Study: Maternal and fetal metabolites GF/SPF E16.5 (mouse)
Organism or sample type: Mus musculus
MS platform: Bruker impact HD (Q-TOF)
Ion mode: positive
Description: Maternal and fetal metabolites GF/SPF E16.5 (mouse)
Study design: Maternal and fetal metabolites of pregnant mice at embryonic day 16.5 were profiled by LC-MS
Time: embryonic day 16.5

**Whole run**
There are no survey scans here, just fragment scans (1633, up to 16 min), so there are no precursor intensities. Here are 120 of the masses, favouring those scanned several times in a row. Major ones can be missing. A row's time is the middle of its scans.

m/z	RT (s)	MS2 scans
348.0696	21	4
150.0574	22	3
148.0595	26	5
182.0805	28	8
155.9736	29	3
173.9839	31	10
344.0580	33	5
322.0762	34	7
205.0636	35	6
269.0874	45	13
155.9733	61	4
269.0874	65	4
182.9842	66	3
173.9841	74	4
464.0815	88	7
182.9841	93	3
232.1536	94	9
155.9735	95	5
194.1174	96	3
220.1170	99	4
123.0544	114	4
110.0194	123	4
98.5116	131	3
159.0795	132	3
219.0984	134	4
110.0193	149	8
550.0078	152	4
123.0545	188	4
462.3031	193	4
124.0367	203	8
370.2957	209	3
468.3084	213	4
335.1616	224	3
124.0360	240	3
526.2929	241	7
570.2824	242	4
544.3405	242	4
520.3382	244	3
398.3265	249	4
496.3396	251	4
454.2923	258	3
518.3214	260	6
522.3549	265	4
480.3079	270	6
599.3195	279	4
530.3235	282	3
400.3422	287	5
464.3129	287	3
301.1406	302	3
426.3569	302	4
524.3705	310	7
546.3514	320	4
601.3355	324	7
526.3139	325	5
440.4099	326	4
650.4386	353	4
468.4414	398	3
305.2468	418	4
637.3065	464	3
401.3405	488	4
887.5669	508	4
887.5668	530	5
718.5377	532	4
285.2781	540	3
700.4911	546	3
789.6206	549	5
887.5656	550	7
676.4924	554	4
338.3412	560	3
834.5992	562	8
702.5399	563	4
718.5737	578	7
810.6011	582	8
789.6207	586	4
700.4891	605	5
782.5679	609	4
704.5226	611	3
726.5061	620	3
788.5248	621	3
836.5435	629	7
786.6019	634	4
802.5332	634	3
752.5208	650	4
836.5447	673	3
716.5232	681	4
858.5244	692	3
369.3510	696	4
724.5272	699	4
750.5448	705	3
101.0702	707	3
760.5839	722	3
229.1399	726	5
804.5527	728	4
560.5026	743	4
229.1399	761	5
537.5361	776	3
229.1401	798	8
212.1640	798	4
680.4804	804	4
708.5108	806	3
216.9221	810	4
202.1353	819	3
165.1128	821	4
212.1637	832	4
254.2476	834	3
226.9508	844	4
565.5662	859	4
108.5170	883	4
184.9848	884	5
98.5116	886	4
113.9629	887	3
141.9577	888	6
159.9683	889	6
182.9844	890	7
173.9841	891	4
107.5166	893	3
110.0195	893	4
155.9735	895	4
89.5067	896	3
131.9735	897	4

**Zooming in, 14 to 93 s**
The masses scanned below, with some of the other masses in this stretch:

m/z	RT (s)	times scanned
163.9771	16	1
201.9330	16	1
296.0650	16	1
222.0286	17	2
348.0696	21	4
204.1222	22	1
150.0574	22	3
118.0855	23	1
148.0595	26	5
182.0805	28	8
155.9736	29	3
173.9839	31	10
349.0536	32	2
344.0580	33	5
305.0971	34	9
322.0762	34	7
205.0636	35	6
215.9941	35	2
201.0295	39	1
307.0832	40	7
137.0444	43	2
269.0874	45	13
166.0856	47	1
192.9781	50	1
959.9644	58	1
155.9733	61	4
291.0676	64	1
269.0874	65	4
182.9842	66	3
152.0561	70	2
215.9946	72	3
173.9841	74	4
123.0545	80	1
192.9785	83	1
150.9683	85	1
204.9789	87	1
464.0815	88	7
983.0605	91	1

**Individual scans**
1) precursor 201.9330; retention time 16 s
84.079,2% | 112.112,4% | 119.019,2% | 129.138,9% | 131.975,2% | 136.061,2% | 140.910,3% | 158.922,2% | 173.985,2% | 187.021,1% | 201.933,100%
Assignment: Unassigned.

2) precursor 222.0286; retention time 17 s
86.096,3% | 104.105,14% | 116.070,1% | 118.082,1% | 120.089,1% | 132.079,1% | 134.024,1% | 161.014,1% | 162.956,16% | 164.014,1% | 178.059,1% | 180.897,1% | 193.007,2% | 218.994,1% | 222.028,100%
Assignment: Ion formula probably C5H14KNO4P+. This ion alone may not settle the call.
Fragment ions:
86.096 C5H12N+ (loss of H2KO4P)
162.956 C2H5KO4P+ (loss of C3H9N)
222.028 C5H14KNO4P+ (precursor)

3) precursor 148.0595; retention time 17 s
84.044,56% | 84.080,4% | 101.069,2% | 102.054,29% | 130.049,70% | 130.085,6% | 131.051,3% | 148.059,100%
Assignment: glutamic acid, NC(CCC(=O)O)C(=O)O; C5H9NO4, [M+H]+. No standard was run. Class: Carboxylic acids and derivatives.
Fragment ions:
84.044 C4H6NO+ (loss of CH2O2 + H2O)
102.054 C4H8NO2+ (loss of CH2O2)
130.049 C5H8NO3+ (loss of H2O)
148.059 C5H10NO4+ (precursor)
Chance of each structure for C5H9NO4 [M+H]+:
93% glutamic acid, NC(CCC(=O)O)C(=O)O
7% something else

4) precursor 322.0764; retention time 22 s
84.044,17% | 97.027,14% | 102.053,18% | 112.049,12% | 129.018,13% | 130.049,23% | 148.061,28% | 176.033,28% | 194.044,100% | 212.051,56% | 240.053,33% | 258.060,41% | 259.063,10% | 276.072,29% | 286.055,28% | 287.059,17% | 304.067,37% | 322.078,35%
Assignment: C11H16NO10+; most likely C11H15NO10 as [M+H]+. No structure assigned.
Fragment ions:
84.044 C4H6NO+
97.027 C5H5O2+
129.018 C5H5O4+ (loss of C6H11NO6)
130.049 C5H8NO3+ (loss of C6H8O7)
176.033 C9H6NO3+
194.044 C9H8NO4+
258.060 C10H12NO7+ (loss of CH2O2 + H2O)
276.072 C10H14NO8+ (loss of CH2O2)
286.055 C11H12NO8+ (loss of 2 H2O)
322.078 C11H16NO10+ (precursor)
Chance of each structure for C11H15NO10 [M+H]+:
19% O=C(O)CCC(NC(=O)CC(O)(CC(=O)O)C(=O)O)C(=O)O
6% O=C(O)CCC(NC(=O)C(O)(CC(=O)O)CC(=O)O)C(=O)O
75% something else

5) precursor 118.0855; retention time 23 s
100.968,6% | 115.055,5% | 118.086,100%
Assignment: Ion formula probably C5H12NO2+. May be an in-source fragment.

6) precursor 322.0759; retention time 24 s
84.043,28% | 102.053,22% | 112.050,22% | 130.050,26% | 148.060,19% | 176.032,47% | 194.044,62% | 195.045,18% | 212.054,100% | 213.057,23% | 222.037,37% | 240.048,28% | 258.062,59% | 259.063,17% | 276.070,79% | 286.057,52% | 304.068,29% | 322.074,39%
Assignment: C11H16NO10+; most likely C11H15NO10 as [M+H]+. No structure assigned. Class: Carboxylic acids and derivatives. This scan alone may not settle the call.
Fragment ions:
84.043 C4H6NO+
130.050 C5H8NO3+ (loss of C6H8O7)
148.060 C5H10NO4+ (loss of C6H6O6)
194.044 C9H8NO4+
212.054 C9H10NO5+ (loss of C2H6O5)
240.048 C10H10NO6+
276.070 C10H14NO8+ (loss of CH2O2)
322.074 C11H16NO10+ (precursor)
Chance of each structure for C11H15NO10 [M+H]+:
17% O=C(O)CCC(NC(=O)CC(O)(CC(=O)O)C(=O)O)C(=O)O
6% O=C(O)CCC(NC(=O)C(O)(CC(=O)O)CC(=O)O)C(=O)O
77% something else

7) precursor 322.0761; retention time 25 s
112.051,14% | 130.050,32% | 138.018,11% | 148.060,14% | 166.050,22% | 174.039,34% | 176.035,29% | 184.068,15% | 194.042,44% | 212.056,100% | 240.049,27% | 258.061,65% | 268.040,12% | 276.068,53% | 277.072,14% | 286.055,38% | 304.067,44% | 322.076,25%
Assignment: C11H16NO10+; most likely C11H15NO10 as [M+H]+. No structure assigned. Class: Carboxylic acids and derivatives.
Fragment ions:
130.050 C5H8NO3+ (loss of C6H8O7)
138.018 C6H4NO3+ (loss of C5H12O7)
148.060 C5H10NO4+ (loss of C6H6O6)
166.050 C8H8NO3+ (loss of C3H8O7)
174.039 C6H8NO5+ (loss of C5H8O5)
212.056 C9H10NO5+ (loss of C2H6O5)
240.049 C10H10NO6+
258.061 C10H12NO7+ (loss of CH2O2 + H2O)
286.055 C11H12NO8+ (loss of 2 H2O)
322.076 C11H16NO10+ (precursor)
Chance of each structure for C11H15NO10 [M+H]+:
18% O=C(O)CCC(NC(=O)CC(O)(CC(=O)O)C(=O)O)C(=O)O
6% O=C(O)CCC(NC(=O)C(O)(CC(=O)O)CC(=O)O)C(=O)O
76% something else

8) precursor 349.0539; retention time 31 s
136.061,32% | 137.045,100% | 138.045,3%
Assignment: Tentatively Inosine-5'-monophosphate, O=c1nc[nH]c2c1ncn2C1OC(COP(=O)(O)O)C(O)C1O (C10H13N4O8P, [M+H]+). Class: Purine nucleotides.
Fragment ions:
136.061 C4H10NO4+
137.045 C5H5N4O+
Chance of each structure for C10H13N4O8P [M+H]+:
67% Inosine-5'-monophosphate, O=c1nc[nH]c2c1ncn2C1OC(COP(=O)(O)O)C(O)C1O
33% something else

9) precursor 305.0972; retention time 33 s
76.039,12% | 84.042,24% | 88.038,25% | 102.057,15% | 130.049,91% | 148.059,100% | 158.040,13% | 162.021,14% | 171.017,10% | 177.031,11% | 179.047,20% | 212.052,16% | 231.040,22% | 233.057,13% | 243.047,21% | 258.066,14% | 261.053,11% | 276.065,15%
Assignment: C11H17N2O8+; most likely C11H16N2O8 as [M+H]+. No structure assigned. Class: Carboxylic acids and derivatives.
Fragment ions:
76.039 C2H6NO2+
130.049 C5H8NO3+ (loss of C6H9NO5)
148.059 C5H10NO4+ (loss of C6H7NO4)
Chance of each structure for C11H16N2O8 [M+H]+:
39% CC(=O)NC(CC(=O)NC(CCC(=O)O)C(=O)O)C(=O)O
18% spaglumic acid, CC(=O)NC(CC(=O)O)C(=O)NC(CCC(=O)O)C(=O)O
43% something else

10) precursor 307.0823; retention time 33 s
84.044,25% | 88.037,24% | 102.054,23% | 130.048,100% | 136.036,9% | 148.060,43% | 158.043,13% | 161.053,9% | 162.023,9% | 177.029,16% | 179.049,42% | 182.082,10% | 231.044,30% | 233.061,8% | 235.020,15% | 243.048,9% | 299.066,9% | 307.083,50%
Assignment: By mass alone: 102.054 C4H8NO2+, 84.044 C4H6NO+. Commonly read as 84.044 (glutamate or glutamine fragment), though other structures fit.

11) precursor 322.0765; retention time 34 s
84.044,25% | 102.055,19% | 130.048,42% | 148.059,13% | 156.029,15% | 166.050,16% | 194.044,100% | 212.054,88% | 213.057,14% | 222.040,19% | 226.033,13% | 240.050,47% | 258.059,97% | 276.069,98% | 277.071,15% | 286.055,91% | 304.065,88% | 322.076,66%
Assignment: C11H16NO10+; most likely C11H15NO10 as [M+H]+. No structure assigned. Class: Carboxylic acids and derivatives.
Fragment ions:
84.044 C4H6NO+
102.055 C4H8NO2+
156.029 C6H6NO4+ (loss of C5H10O6)
166.050 C8H8NO3+ (loss of C3H8O7)
194.044 C9H8NO4+
212.054 C9H10NO5+ (loss of C2H6O5)
222.040 C10H8NO5+
226.033 C9H8NO6+
240.050 C10H10NO6+
258.059 C10H12NO7+ (loss of CH2O2 + H2O)
276.069 C10H14NO8+ (loss of CH2O2)
286.055 C11H12NO8+ (loss of 2 H2O)
304.065 C11H14NO9+ (loss of H2O)
322.076 C11H16NO10+ (precursor)
Chance of each structure for C11H15NO10 [M+H]+:
37% O=C(O)CCC(NC(=O)CC(O)(CC(=O)O)C(=O)O)C(=O)O
11% O=C(O)CCC(NC(=O)C(O)(CC(=O)O)CC(=O)O)C(=O)O
6% NC(CCC(=O)O)C(=O)OC(CC(=O)O)(CC(=O)O)C(=O)O
46% something else

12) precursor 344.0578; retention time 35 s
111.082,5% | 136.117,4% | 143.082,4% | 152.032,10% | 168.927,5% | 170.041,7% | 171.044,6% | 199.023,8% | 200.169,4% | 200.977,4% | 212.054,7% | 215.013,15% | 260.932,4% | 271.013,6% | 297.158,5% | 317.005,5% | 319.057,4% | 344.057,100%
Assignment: This mass peaks at the same time as that of scan 4, and the two masses fit one molecule, C11H15NO10, as [M+H]+ there and [M+Na]+ here. That would make the ion C11H15NNaO10+.

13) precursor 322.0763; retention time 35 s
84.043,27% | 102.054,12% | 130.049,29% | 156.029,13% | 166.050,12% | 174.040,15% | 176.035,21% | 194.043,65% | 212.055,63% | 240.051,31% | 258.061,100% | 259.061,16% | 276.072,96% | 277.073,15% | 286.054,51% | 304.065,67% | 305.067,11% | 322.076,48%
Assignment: C11H16NO10+; most likely C11H15NO10 as [M+H]+. No structure assigned. Class: Carboxylic acids and derivatives.
Fragment ions:
84.043 C4H6NO+
102.054 C4H8NO2+
130.049 C5H8NO3+ (loss of C6H8O7)
156.029 C6H6NO4+ (loss of C5H10O6)
166.050 C8H8NO3+ (loss of C3H8O7)
194.043 C9H8NO4+
212.055 C9H10NO5+ (loss of C2H6O5)
258.061 C10H12NO7+ (loss of CH2O2 + H2O)
286.054 C11H12NO8+ (loss of 2 H2O)
304.065 C11H14NO9+ (loss of H2O)
322.076 C11H16NO10+ (precursor)
Chance of each structure for C11H15NO10 [M+H]+:
37% O=C(O)CCC(NC(=O)CC(O)(CC(=O)O)C(=O)O)C(=O)O
11% O=C(O)CCC(NC(=O)C(O)(CC(=O)O)CC(=O)O)C(=O)O
6% NC(CCC(=O)O)C(=O)OC(CC(=O)O)(CC(=O)O)C(=O)O
46% something else

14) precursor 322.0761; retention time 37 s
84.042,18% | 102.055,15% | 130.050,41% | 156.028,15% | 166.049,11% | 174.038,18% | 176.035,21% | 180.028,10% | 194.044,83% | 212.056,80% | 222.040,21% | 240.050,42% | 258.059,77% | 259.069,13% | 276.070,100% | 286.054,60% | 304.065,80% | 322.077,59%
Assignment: C11H16NO10+; most likely C11H15NO10 as [M+H]+. No structure assigned. Class: Carboxylic acids and derivatives.
Fragment ions:
102.055 C4H8NO2+
130.050 C5H8NO3+ (loss of C6H8O7)
156.028 C6H6NO4+ (loss of C5H10O6)
166.049 C8H8NO3+ (loss of C3H8O7)
174.038 C6H8NO5+ (loss of C5H8O5)
180.028 C8H6NO4+
194.044 C9H8NO4+
240.050 C10H10NO6+
258.059 C10H12NO7+ (loss of CH2O2 + H2O)
259.069 C10H13NO7+•
276.070 C10H14NO8+ (loss of CH2O2)
286.054 C11H12NO8+ (loss of 2 H2O)
304.065 C11H14NO9+ (loss of H2O)
322.077 C11H16NO10+ (precursor)
Chance of each structure for C11H15NO10 [M+H]+:
37% O=C(O)CCC(NC(=O)CC(O)(CC(=O)O)C(=O)O)C(=O)O
11% O=C(O)CCC(NC(=O)C(O)(CC(=O)O)CC(=O)O)C(=O)O
6% NC(CCC(=O)O)C(=O)OC(CC(=O)O)(CC(=O)O)C(=O)O
46% something else

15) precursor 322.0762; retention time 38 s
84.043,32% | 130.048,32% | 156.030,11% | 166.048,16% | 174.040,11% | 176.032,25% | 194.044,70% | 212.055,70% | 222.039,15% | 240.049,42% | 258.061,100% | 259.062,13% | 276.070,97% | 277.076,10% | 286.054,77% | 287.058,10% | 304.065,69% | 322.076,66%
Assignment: C11H16NO10+; most likely C11H15NO10 as [M+H]+. No structure assigned. Class: Carboxylic acids and derivatives.
Fragment ions:
84.043 C4H6NO+
194.044 C9H8NO4+
212.055 C9H10NO5+ (loss of C2H6O5)
222.039 C10H8NO5+
240.049 C10H10NO6+
258.061 C10H12NO7+ (loss of CH2O2 + H2O)
276.070 C10H14NO8+ (loss of CH2O2)
286.054 C11H12NO8+ (loss of 2 H2O)
304.065 C11H14NO9+ (loss of H2O)
322.076 C11H16NO10+ (precursor)
Chance of each structure for C11H15NO10 [M+H]+:
37% O=C(O)CCC(NC(=O)CC(O)(CC(=O)O)C(=O)O)C(=O)O
11% O=C(O)CCC(NC(=O)C(O)(CC(=O)O)CC(=O)O)C(=O)O
6% NC(CCC(=O)O)C(=O)OC(CC(=O)O)(CC(=O)O)C(=O)O
46% something else

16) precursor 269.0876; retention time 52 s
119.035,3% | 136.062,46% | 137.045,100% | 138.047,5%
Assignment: Inosine, O=c1nc[nH]c2c1ncn2C1OC(CO)C(O)C1O; C10H12N4O5, [M+H]+. No standard was run. Class: Purine nucleosides.
Fragment ions:
136.062 C7H8N2O+•
137.045 C5H5N4O+ (piece *n1cnc2c(=O)nc[nH]c21)
Chance of each structure for C10H12N4O5 [M+H]+:
91% Inosine, O=c1nc[nH]c2c1ncn2C1OC(CO)C(O)C1O
9% something else

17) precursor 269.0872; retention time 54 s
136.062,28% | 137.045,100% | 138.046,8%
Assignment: Inosine, O=c1nc[nH]c2c1ncn2C1OC(CO)C(O)C1O; C10H12N4O5, [M+H]+. No standard was run. Class: Purine nucleosides.
Fragment ions:
136.062 C7H8N2O+•
137.045 C5H5N4O+ (piece *n1cnc2c(=O)nc[nH]c21)
Chance of each structure for C10H12N4O5 [M+H]+:
91% Inosine, O=c1nc[nH]c2c1ncn2C1OC(CO)C(O)C1O
9% something else

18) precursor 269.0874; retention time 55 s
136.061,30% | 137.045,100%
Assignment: Inosine, O=c1nc[nH]c2c1ncn2C1OC(CO)C(O)C1O; C10H12N4O5, [M+H]+. No standard was run. Class: Purine nucleosides.
Fragment ions:
137.045 C5H5N4O+ (piece *n1cnc2c(=O)nc[nH]c21)
Chance of each structure for C10H12N4O5 [M+H]+:
91% Inosine, O=c1nc[nH]c2c1ncn2C1OC(CO)C(O)C1O
9% something else

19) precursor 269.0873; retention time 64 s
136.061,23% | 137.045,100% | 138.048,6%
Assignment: Inosine, O=c1nc[nH]c2c1ncn2C1OC(CO)C(O)C1O; C10H12N4O5, [M+H]+. No standard was run. Class: Purine nucleosides.
Fragment ions:
136.061 C4H10NO4+ (loss of C6H3N3O)
137.045 C5H5N4O+ (piece *n1cnc2c(=O)nc[nH]c21)
Chance of each structure for C10H12N4O5 [M+H]+:
91% Inosine, O=c1nc[nH]c2c1ncn2C1OC(CO)C(O)C1O
9% something else

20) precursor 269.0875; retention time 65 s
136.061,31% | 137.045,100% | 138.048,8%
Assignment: Inosine, O=c1nc[nH]c2c1ncn2C1OC(CO)C(O)C1O; C10H12N4O5, [M+H]+. No standard was run. Class: Purine nucleosides.
Fragment ions:
137.045 C5H5N4O+ (piece *n1cnc2c(=O)nc[nH]c21)
Chance of each structure for C10H12N4O5 [M+H]+:
91% Inosine, O=c1nc[nH]c2c1ncn2C1OC(CO)C(O)C1O
9% something else

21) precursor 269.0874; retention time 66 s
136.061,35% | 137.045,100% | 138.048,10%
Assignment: Inosine, O=c1nc[nH]c2c1ncn2C1OC(CO)C(O)C1O; C10H12N4O5, [M+H]+. No standard was run. Class: Purine nucleosides.
Fragment ions:
137.045 C5H5N4O+ (piece *n1cnc2c(=O)nc[nH]c21)
Chance of each structure for C10H12N4O5 [M+H]+:
91% Inosine, O=c1nc[nH]c2c1ncn2C1OC(CO)C(O)C1O
9% something else

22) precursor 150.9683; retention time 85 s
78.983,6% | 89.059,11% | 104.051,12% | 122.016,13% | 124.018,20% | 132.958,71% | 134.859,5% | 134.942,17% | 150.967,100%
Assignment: Mass differences fit H2O to 132.958.

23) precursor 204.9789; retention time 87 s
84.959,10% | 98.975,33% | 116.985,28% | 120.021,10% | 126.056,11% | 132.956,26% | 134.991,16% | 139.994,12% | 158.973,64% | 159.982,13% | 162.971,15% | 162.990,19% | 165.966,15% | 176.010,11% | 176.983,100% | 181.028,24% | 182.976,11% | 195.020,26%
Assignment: Mass differences fit CO to 176.983, CH2O2 to 158.973.

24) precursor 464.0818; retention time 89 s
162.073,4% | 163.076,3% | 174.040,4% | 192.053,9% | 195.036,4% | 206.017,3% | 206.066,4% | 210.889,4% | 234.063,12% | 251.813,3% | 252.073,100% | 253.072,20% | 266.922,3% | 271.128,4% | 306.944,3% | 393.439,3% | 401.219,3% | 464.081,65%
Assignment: Formula C14H18N5O11P, ion [M+H]+. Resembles 2-[[9-[(2S,3S,4R,5R)-3,4-dihydroxy-5-(phosphonooxymethyl)oxolan-2-yl]purin-6-yl]amino]butanedioic acid (P(=O)(O)(O)OCC1OC(n2cnc3c(NC(CC(=O)O)C(=O)O)ncnc32)C(O)C1O) but not peak for peak; possibly an isomer. Compound class: Nucleosides, nucleotides, and analogues / Purine nucleotides.
Fragment ions:
192.053 C5H11N3O3P+
206.066 C8H8N5O2+
234.063 C7H13N3O4P+
464.081 C14H19N5O11P+ (precursor)

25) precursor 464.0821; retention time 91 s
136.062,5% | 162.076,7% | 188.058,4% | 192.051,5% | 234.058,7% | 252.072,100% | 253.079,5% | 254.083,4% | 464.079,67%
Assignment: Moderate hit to 2-[[9-[(2S,3S,4R,5R)-3,4-dihydroxy-5-(phosphonooxymethyl)oxolan-2-yl]purin-6-yl]amino]butanedioic acid, O=C(O)CC(Nc1ncnc2c1ncn2C1OC(COP(=O)(O)O)C(O)C1O)C(=O)O; C14H18N5O11P as [M+H]+. The formula is firmer than the structure. Compound class: Nucleosides, nucleotides, and analogues > Purine nucleotides.
Fragment ions:
136.062 C5H6N5+
162.076 C6H12NO4+
192.051 C7H6N5O2+
252.072 C9H10N5O4+
464.079 C14H19N5O11P+ (precursor)

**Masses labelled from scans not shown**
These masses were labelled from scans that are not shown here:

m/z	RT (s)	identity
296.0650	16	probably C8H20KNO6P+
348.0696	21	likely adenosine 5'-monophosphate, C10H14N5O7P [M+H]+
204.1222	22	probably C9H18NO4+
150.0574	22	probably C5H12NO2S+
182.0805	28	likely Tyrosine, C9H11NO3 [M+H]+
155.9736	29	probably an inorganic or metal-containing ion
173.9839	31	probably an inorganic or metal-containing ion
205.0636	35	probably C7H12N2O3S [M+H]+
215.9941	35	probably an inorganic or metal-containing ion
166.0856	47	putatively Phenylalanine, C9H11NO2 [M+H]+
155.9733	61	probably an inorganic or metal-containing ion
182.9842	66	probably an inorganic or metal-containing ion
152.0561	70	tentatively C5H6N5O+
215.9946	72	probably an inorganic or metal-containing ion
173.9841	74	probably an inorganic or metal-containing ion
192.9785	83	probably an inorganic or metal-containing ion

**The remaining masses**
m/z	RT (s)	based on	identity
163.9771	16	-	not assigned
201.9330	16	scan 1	not assigned
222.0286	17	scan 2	tentatively C5H14KNO4P+
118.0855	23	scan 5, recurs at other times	tentatively C5H12NO2+ (perhaps background, or a peak's tail)
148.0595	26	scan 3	glutamic acid, C5H9NO4 [M+H]+
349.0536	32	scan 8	tentatively Inosine-5'-monophosphate, C10H13N4O8P [M+H]+
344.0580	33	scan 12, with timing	probably [M+Na]+ of the molecule that gives 322.0762 (C11H15NO10)
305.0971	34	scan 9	probably C11H16N2O8 [M+H]+
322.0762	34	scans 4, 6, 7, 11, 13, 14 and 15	probably C11H15NO10 [M+H]+
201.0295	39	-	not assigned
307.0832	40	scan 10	not assigned
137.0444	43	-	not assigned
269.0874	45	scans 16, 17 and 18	Inosine, C10H12N4O5 [M+H]+
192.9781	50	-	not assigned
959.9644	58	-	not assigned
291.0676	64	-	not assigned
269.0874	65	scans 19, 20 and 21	Inosine, C10H12N4O5 [M+H]+
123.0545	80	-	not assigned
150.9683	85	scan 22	not assigned
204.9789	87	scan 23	not assigned
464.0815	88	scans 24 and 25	tentatively 2-[[9-[(2S,3S,4R,5R)-3,4-dihydroxy-5-(phosphonooxymethyl)oxolan-2-yl]purin-6-yl]amino]butanedioic acid or an isomer, C14H18N5O11P [M+H]+
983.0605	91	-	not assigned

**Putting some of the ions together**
- At 34 s, 2 masses probably come from one molecule, C11H15NO10: 322.0762 [M+H]+ and 344.0580 [M+Na]+.